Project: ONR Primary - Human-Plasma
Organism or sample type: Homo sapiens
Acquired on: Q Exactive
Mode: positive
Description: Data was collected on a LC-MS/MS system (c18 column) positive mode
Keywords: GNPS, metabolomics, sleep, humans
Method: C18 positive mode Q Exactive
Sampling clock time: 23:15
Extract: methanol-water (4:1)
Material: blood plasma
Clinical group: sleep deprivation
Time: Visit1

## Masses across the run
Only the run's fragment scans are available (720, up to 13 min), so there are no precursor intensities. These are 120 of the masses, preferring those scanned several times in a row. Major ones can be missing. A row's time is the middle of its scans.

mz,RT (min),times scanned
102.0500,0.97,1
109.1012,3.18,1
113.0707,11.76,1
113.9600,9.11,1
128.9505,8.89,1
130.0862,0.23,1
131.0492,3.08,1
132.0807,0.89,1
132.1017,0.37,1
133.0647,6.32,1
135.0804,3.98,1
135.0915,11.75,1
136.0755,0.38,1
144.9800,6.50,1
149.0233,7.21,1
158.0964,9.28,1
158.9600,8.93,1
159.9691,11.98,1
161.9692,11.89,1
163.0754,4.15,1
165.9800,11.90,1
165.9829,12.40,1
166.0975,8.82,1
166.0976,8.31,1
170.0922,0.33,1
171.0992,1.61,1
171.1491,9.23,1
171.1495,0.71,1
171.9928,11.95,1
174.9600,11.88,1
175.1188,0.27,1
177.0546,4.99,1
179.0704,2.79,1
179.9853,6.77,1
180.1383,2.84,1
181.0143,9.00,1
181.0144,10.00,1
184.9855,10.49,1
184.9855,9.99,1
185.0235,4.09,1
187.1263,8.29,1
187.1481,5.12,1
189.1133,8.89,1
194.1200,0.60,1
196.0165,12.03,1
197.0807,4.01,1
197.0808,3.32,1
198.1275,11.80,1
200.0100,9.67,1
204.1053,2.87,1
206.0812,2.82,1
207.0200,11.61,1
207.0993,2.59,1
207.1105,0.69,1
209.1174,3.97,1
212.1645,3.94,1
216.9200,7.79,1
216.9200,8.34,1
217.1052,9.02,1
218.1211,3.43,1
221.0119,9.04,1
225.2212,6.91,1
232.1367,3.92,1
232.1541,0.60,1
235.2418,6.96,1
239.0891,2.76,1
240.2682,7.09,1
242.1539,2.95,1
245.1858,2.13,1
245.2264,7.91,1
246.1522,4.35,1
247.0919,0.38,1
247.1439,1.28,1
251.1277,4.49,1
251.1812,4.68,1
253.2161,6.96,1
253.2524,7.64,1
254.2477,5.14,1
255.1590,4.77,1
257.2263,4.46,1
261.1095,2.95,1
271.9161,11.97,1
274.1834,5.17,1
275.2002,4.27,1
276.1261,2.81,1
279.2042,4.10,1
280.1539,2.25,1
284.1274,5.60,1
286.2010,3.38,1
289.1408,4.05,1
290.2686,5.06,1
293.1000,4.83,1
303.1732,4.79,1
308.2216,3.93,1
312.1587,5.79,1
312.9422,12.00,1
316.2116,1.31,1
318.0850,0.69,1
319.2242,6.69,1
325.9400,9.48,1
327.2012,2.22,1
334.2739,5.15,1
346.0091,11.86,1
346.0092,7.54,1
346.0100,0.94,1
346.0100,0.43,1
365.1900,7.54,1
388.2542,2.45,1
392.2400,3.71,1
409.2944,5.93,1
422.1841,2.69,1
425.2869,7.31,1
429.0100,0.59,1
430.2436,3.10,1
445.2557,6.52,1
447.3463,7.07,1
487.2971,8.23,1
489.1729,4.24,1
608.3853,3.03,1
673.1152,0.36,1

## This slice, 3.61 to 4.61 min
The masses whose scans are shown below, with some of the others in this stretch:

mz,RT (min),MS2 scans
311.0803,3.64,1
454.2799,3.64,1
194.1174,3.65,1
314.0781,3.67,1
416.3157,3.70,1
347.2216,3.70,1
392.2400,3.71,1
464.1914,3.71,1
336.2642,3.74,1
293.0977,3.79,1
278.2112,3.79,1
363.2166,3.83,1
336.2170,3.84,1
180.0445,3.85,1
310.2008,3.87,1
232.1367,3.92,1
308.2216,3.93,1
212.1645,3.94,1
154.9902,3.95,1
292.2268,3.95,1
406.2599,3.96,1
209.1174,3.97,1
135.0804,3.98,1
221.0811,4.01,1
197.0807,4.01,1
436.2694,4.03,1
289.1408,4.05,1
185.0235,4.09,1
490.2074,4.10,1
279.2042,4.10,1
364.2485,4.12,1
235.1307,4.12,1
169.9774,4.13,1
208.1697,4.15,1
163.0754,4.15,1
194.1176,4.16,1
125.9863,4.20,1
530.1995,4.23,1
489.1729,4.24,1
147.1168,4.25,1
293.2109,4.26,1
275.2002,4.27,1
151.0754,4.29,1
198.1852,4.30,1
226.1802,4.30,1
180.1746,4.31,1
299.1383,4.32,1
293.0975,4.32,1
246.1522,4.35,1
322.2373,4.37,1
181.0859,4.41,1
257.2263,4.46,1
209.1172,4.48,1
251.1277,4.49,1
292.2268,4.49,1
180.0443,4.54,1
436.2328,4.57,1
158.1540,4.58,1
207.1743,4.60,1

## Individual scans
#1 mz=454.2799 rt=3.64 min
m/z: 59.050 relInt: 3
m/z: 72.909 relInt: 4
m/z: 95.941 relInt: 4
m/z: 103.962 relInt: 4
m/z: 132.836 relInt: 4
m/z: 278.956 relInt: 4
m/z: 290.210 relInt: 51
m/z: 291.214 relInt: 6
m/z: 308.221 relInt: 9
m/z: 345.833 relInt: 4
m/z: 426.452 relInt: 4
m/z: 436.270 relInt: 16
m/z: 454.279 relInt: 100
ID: Tentative composition C24H40NO7+. A better scan would help confirm this.
Peak formulas, by exact mass: 59.050: C3H7O+ | 290.210: C18H28NO2+ | 308.221: C18H30NO3+ | 436.270: C24H38NO6+ (H2O lost) | 454.279: C24H40NO7+ precursor

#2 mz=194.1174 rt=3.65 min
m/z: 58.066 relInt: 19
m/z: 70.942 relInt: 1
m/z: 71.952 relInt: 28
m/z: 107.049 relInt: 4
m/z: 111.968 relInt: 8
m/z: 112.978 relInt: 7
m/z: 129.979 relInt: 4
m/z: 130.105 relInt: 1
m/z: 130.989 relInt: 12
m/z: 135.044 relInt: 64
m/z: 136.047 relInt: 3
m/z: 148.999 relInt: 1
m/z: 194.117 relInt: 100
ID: C11H16NO2+; most likely C11H16NO2 as [M]+. No structure assigned.
Peak formulas, by exact mass: 58.066: C3H8N+ | 107.049: C7H7O+ (C4H9NO lost) | 135.044: C8H7O2+ (C3H9N lost) | 194.117: C11H16NO2+ precursor
Chance of each structure for C11H16NO2 [M]+: (4-carboxyphenyl)methyl-trimethylazanium, C[N+](C)(C)Cc1ccc(C(=O)O)cc1, p=48% | (3-carboxyphenyl)methyl-trimethylazanium, C[N+](C)(C)Cc1cccc(C(=O)O)c1, p=3% | not listed, p=49%

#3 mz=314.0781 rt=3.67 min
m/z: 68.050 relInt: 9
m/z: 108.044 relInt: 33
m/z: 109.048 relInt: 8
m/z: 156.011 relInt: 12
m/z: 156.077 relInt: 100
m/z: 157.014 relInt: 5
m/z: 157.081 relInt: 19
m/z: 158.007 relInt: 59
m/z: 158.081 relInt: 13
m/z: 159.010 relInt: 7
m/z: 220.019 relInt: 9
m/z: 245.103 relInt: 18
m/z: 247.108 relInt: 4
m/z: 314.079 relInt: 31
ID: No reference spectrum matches. No confident formula. By mass alone: 158.081 C7H12NO3+, 156.077 C6H10N3O2+, 108.044 C6H6NO+, 68.050 C4H6N+.

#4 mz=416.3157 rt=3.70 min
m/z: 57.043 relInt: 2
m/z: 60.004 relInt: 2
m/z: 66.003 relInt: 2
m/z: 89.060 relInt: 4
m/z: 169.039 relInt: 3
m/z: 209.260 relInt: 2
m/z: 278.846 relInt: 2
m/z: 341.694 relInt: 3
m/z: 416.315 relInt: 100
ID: Tentative composition C26H42NO3+.

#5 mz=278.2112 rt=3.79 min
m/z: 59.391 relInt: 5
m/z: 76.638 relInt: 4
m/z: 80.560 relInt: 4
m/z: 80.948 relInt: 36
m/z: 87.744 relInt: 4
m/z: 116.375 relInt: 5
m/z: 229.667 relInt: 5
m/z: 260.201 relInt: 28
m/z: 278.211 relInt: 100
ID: C17H28NO2+; most likely C17H27NO2 as [M+H]+. No structure assigned.

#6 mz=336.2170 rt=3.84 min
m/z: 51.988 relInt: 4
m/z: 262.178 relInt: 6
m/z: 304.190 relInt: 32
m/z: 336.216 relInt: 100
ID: C19H30NO4+; most likely C19H29NO4 as [M+H]+. No structure assigned. A better scan would help confirm this.
Peak formulas, by exact mass: 304.190: C18H26NO3+ (CH4O lost) | 336.216: C19H30NO4+ precursor
Chance of each structure for C19H29NO4 [M+H]+: CCCC(=O)C1=C(N2CCCCC2)CC(C)(C)C(C(=O)OC)C1=O, p=19% | C=C(CCOC(C)=O)C(=O)NCC1(OC)C2CC3CC(C2)CC1C3, p=10% | methyl 12-(4-hydroxyanilino)-12-oxododecanoate, COC(=O)CCCCCCCCCCC(=O)Nc1ccc(O)cc1, p=4% | not listed, p=67%

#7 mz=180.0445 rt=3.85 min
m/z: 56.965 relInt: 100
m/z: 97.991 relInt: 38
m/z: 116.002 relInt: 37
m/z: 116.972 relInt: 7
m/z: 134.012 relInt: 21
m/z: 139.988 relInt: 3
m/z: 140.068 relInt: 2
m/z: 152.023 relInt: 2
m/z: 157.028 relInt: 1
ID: Reads as calcium adduct ion (CaC6H10N3O+).

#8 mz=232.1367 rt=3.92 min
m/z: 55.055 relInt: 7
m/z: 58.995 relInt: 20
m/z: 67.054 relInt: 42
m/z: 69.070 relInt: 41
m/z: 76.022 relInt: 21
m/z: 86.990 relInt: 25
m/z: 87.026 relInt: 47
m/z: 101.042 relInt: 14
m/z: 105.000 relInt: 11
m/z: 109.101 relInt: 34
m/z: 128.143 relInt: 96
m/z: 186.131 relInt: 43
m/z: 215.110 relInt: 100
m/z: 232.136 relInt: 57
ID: Likely 2-heptyl-1,3-thiazolidine-4-carboxylic acid, CCCCCCCC1NC(C(=O)O)CS1 (C11H21NO2S, [M+H]+). Likely class: Carboxylic acids and derivatives.
Peak formulas, by exact mass: 55.055: C4H7+ | 58.995: C2H3S+ | 67.054: C5H7+ | 69.070: C5H9+ | 76.022: C2H6NS+ | 86.990: C3H3OS+ | 87.026: C4H7S+ | 101.042: C5H9S+ | 105.000: C3H5O2S+ | 109.101: C8H13+ | 128.143: C8H18N+ | 186.131: C10H20NS+ (CH2O2 lost) | 215.110: C11H19O2S+ (NH3 lost) | 232.136: C11H22NO2S+ precursor
Chance of each structure for C11H21NO2S [M+H]+: 2-heptyl-1,3-thiazolidine-4-carboxylic acid, CCCCCCCC1NC(C(=O)O)CS1, p=71% | 2-heptan-3-yl-1,3-thiazolidine-4-carboxylic acid, CCCCC(CC)C1NC(C(=O)O)CS1, p=3% | not listed, p=26%

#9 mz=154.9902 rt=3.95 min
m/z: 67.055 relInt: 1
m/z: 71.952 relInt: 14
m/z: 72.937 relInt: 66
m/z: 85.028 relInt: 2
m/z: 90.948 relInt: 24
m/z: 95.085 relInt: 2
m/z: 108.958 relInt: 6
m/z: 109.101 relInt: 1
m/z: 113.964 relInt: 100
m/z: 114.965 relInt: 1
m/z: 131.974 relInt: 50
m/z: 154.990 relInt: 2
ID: Reads as inorganic or metal-containing ion.

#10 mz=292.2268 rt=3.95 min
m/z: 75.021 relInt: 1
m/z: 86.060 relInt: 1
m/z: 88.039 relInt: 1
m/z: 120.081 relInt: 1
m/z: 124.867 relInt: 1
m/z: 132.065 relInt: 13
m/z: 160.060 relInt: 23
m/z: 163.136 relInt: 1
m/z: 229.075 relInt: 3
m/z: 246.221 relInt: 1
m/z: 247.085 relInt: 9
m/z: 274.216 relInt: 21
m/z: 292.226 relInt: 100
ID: Tentative composition C18H30NO2+.

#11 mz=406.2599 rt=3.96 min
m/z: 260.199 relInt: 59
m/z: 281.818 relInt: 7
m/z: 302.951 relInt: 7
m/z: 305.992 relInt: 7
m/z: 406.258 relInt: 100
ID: Tentative composition C23H36NO5+. A better scan would help confirm this.

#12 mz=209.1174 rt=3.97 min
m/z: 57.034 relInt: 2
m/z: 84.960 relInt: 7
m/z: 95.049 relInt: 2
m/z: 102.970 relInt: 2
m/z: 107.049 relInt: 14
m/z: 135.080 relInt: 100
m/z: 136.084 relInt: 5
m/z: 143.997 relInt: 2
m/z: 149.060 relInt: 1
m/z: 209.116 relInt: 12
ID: Ion formula C12H17O3+; adduct and structure open. A better scan would help confirm this.
Peak formulas, by exact mass: 107.049: C7H7O+ | 135.080: C9H11O+ (C3H6O2 lost) | 209.116: C12H17O3+ precursor

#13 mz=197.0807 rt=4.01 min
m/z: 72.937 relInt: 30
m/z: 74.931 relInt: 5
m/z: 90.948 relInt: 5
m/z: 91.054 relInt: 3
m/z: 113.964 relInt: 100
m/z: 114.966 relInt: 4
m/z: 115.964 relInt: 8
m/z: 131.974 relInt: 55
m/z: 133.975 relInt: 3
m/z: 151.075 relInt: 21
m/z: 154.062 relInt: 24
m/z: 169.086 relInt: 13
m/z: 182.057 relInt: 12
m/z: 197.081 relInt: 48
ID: C10H13O4+; most likely C10H12O4 as [M+H]+. No structure assigned. Much of the strong signal is not assigned to this ion.

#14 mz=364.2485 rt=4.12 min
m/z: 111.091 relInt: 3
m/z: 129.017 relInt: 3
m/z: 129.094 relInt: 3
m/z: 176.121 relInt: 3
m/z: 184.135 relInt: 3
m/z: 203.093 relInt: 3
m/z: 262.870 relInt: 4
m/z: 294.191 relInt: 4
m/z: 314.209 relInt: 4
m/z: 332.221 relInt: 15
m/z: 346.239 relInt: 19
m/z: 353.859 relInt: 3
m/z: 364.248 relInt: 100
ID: Ion formula C21H34NO4+; adduct and structure open. A better scan would help confirm this.

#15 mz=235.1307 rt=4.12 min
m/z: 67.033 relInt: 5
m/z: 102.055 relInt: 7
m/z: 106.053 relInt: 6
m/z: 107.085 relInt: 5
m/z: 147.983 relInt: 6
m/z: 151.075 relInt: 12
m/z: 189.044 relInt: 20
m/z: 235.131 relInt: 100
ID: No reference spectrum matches. No confident formula. By mass alone: 107.085 C8H11+, 102.055 C4H8NO2+.

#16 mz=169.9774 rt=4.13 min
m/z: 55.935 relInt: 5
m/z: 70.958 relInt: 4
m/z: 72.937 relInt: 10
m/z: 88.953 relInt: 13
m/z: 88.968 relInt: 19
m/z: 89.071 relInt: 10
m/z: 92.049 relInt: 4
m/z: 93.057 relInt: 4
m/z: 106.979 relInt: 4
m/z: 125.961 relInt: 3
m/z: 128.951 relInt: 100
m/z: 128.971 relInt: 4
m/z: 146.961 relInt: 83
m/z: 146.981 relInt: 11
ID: Reads as inorganic or metal-containing ion.

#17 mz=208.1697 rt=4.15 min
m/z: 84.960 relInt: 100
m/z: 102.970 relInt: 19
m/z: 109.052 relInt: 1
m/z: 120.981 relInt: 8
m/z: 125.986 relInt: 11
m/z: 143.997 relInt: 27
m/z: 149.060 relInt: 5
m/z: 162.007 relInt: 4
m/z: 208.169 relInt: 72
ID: Tentative composition C13H22NO+. A better scan would help confirm this. Much of the strong signal is not assigned to this ion.

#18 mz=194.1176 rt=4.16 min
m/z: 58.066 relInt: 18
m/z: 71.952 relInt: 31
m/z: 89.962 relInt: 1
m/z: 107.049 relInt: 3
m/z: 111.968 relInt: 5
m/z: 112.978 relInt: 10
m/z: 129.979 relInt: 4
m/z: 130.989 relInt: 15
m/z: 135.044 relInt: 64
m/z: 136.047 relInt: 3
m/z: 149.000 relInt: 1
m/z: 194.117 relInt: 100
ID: C11H16NO2+; most likely C11H16NO2 as [M]+. No structure assigned.
Peak formulas, by exact mass: 58.066: C3H8N+ | 107.049: C7H7O+ (C4H9NO lost) | 135.044: C8H7O2+ (C3H9N lost) | 194.117: C11H16NO2+ precursor
Chance of each structure for C11H16NO2 [M]+: (4-carboxyphenyl)methyl-trimethylazanium, C[N+](C)(C)Cc1ccc(C(=O)O)cc1, p=48% | (3-carboxyphenyl)methyl-trimethylazanium, C[N+](C)(C)Cc1cccc(C(=O)O)c1, p=3% | not listed, p=49%

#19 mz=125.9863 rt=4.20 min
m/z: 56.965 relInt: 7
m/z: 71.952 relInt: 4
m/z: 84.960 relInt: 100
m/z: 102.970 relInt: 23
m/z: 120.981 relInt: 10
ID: Reads as calcium adduct ion (CaC3H4NO2+).

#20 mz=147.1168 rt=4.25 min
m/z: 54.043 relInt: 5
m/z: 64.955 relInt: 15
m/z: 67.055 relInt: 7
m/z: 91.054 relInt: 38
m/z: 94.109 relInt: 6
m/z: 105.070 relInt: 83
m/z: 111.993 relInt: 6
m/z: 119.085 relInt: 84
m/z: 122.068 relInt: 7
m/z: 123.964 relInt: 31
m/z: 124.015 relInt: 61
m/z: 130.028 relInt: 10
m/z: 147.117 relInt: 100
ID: Tentative composition C11H15+. A better scan would help confirm this.
Peak formulas, by exact mass: 67.055: C5H7+ (C6H8 lost) | 91.054: C7H7+ (C4H8 lost) | 105.070: C8H9+ (C3H6 lost) | 119.085: C9H11+ (C2H4 lost) | 147.117: C11H15+ precursor

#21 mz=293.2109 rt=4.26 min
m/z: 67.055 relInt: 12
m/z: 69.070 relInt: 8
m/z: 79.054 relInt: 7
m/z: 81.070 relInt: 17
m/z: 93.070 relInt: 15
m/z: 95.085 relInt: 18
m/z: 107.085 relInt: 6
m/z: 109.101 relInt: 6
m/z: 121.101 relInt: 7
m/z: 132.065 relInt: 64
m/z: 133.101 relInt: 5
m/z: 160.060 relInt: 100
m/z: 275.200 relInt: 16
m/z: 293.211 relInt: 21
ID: Ion formula C18H29O3+; adduct and structure open. This ion alone may not settle the call. Much of the strong signal is not assigned to this ion.

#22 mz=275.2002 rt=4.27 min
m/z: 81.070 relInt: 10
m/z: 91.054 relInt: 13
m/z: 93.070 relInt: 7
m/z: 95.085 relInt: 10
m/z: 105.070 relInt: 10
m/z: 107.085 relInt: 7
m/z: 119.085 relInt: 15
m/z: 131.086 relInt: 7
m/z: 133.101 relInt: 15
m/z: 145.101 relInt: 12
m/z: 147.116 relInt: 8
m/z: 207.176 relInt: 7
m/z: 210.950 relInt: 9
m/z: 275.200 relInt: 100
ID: Ion formula C18H27O2+; adduct and structure open.
Peak formulas, by exact mass: 81.070: C6H9+ | 91.054: C7H7+ | 93.070: C7H9+ | 95.085: C7H11+ | 105.070: C8H9+ | 107.085: C8H11+ | 119.085: C9H11+ | 131.086: C10H11+ | 133.101: C10H13+ | 145.101: C11H13+ | 147.116: C11H15+ | 275.200: C18H27O2+ precursor

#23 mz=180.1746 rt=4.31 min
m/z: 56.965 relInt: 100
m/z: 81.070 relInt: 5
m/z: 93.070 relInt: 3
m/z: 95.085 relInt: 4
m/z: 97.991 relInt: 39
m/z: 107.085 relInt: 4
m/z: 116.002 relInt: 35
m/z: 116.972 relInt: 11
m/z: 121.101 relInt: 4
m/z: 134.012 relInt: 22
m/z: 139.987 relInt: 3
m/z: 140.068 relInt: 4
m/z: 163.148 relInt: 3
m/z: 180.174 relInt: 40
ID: Ion formula C12H22N+; adduct and structure open. May be an in-source fragment. Much of the strong signal is not assigned to this ion.

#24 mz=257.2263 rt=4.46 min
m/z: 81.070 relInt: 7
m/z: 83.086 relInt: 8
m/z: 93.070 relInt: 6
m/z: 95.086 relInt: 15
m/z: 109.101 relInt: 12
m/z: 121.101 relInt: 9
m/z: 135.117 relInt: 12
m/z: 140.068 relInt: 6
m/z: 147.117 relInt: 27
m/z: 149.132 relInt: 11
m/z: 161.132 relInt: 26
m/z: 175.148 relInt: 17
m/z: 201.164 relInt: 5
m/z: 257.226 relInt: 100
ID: Ion formula C19H29+; adduct and structure open.
Peak formulas, by exact mass: 81.070: C6H9+ | 83.086: C6H11+ | 93.070: C7H9+ | 95.086: C7H11+ | 109.101: C8H13+ | 121.101: C9H13+ | 135.117: C10H15+ | 147.117: C11H15+ | 149.132: C11H17+ | 161.132: C12H17+ (C7H12 lost) | 175.148: C13H19+ (C6H10 lost) | 201.164: C15H21+ (C4H8 lost) | 257.226: C19H29+ precursor
Chance of each structure: Androstane-3,17-diol, CC12CCC3C(CCC4CC(O)CCC43C)C1CCC2O as [M+H-2H2O]+, p=17% | CC12CCCC1C1CC=C3CC(O)CCC3(C)C1CC2 as [M+H-H2O]+, p=9% | CC12CCCC=C1CCC1C2CCC2(C)C(O)CCC12 as [M+H-H2O]+, p=9% | not listed, p=65%

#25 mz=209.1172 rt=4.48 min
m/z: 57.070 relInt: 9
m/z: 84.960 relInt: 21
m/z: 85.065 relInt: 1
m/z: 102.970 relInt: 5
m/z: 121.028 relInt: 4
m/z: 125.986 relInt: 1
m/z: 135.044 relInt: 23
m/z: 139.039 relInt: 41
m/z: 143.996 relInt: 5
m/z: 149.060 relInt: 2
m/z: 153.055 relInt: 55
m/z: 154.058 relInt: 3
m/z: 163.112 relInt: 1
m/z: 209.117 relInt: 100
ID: Ion formula C12H17O3+; adduct and structure open.
Peak formulas, by exact mass: 57.070: C4H9+ | 121.028: C7H5O2+ (C5H12O lost) | 135.044: C8H7O2+ (C4H10O lost) | 139.039: C7H7O3+ (C5H10 lost) | 153.055: C8H9O3+ (C4H8 lost) | 209.117: C12H17O3+ precursor

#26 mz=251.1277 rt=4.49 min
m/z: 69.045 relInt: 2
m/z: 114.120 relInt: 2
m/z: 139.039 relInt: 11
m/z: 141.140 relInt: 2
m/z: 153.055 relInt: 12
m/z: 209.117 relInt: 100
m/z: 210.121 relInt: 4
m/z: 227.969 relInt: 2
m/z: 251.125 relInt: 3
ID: Ion formula C14H19O4+; adduct and structure open.
Peak formulas, by exact mass: 139.039: C7H7O3+ | 153.055: C8H9O3+ (C6H10O lost) | 209.117: C12H17O3+ (C2H2O lost) | 251.125: C14H19O4+ precursor
Chance of each structure: CCCCCc1oc(CCC(=O)O)c(C(=O)O)c1C as [M+H-H2O]+, p=12% | (7-methoxy-2,2-dimethyl-3,4-dihydrochromen-6-yl) acetate, COc1cc2c(cc1OC(C)=O)CCC(C)(C)O2 as [M+H]+, p=10% | not listed, p=78%

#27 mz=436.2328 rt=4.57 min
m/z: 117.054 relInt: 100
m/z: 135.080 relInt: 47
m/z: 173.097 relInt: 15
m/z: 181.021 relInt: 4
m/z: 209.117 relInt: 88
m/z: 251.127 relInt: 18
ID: C23H34NO7+; most likely C23H30O7 as [M+NH4]+. No structure assigned. Likely class: Benzene and substituted derivatives.
Peak formulas, by exact mass: 117.054: C5H9O3+ | 135.080: C9H11O+ | 173.097: C12H13O+ | 209.117: C12H17O3+ | 251.127: C14H19O4+
Chance of each structure for C23H30O7 [M+NH4]+: CC(=O)OCC(O)COc1ccc(C(C)(C)c2ccc(OCC(O)CO)cc2)cc1 (in silico), p=20% | CC(=O)OC(CO)COc1ccc(C(C)(C)c2ccc(OCC(O)CO)cc2)cc1 (in silico), p=4% | not listed, p=76%

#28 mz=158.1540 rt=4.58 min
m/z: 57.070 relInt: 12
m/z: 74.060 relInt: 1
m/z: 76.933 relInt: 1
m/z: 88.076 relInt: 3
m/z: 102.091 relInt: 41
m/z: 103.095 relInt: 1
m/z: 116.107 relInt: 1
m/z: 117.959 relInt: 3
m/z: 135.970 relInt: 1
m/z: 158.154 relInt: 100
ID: C9H20NO+; most likely C9H19NO as [M+H]+. No structure assigned.
Peak formulas, by exact mass: 57.070: C4H9+ | 88.076: C4H10NO+ (C5H10 lost) | 102.091: C5H12NO+ (C4H8 lost) | 158.154: C9H20NO+ precursor

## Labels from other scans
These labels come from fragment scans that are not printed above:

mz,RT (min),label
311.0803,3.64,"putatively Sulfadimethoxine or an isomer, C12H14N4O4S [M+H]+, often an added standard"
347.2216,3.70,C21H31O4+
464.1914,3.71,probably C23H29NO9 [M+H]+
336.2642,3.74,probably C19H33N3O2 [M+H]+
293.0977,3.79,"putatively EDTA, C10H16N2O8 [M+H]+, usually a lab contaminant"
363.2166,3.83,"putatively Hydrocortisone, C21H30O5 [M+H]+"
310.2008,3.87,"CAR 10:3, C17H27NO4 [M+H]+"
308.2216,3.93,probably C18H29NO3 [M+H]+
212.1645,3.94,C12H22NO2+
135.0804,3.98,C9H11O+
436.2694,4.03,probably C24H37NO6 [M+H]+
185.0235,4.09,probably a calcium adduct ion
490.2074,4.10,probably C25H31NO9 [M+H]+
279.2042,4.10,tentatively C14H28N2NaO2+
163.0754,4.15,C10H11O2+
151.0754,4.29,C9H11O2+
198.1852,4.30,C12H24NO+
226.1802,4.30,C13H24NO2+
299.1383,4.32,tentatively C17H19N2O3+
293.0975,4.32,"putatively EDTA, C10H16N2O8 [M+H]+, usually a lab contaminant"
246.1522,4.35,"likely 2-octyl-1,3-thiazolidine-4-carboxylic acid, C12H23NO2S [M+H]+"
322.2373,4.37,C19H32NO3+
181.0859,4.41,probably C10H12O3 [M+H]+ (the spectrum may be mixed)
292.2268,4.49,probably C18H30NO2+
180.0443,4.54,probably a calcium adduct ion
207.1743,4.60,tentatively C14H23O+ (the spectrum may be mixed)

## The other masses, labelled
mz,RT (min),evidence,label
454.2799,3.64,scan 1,tentatively C24H40NO7+
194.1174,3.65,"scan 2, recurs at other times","probably C11H16NO2 [M]+ (perhaps background, or a peak's tail)"
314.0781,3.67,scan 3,not assigned
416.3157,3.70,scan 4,tentatively C26H42NO3+
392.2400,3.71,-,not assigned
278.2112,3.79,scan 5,probably C17H27NO2 [M+H]+
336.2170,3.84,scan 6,probably C19H29NO4 [M+H]+
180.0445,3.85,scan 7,probably a calcium adduct ion
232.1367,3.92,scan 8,"likely 2-heptyl-1,3-thiazolidine-4-carboxylic acid, C11H21NO2S [M+H]+"
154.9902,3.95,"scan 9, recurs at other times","probably an inorganic or metal-containing ion (perhaps background, or a peak's tail)"
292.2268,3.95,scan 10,tentatively C18H30NO2+
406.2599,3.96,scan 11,tentatively C23H36NO5+
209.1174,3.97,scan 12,probably C12H17O3+
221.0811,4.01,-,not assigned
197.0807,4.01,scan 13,probably C10H12O4 [M+H]+ (the spectrum may be mixed)
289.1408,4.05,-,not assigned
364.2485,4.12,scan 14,probably C21H34NO4+
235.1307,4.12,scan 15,not assigned
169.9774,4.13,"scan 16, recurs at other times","probably an inorganic or metal-containing ion (perhaps background, or a peak's tail)"
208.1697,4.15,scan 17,tentatively C13H22NO+ (the spectrum may be mixed)
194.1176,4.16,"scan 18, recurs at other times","probably C11H16NO2 [M]+ (perhaps background, or a peak's tail)"
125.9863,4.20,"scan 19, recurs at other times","probably a calcium adduct ion (perhaps background, or a peak's tail)"
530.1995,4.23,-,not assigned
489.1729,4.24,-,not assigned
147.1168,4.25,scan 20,tentatively C11H15+
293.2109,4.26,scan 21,probably C18H29O3+ (the spectrum may be mixed)
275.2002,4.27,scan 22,C18H27O2+
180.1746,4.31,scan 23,probably C12H22N+ (the spectrum may be mixed)
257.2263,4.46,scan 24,C19H29+
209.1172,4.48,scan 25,C12H17O3+
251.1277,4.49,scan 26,C14H19O4+
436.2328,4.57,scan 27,probably C23H30O7 [M+NH4]+
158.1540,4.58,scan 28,probably C9H19NO [M+H]+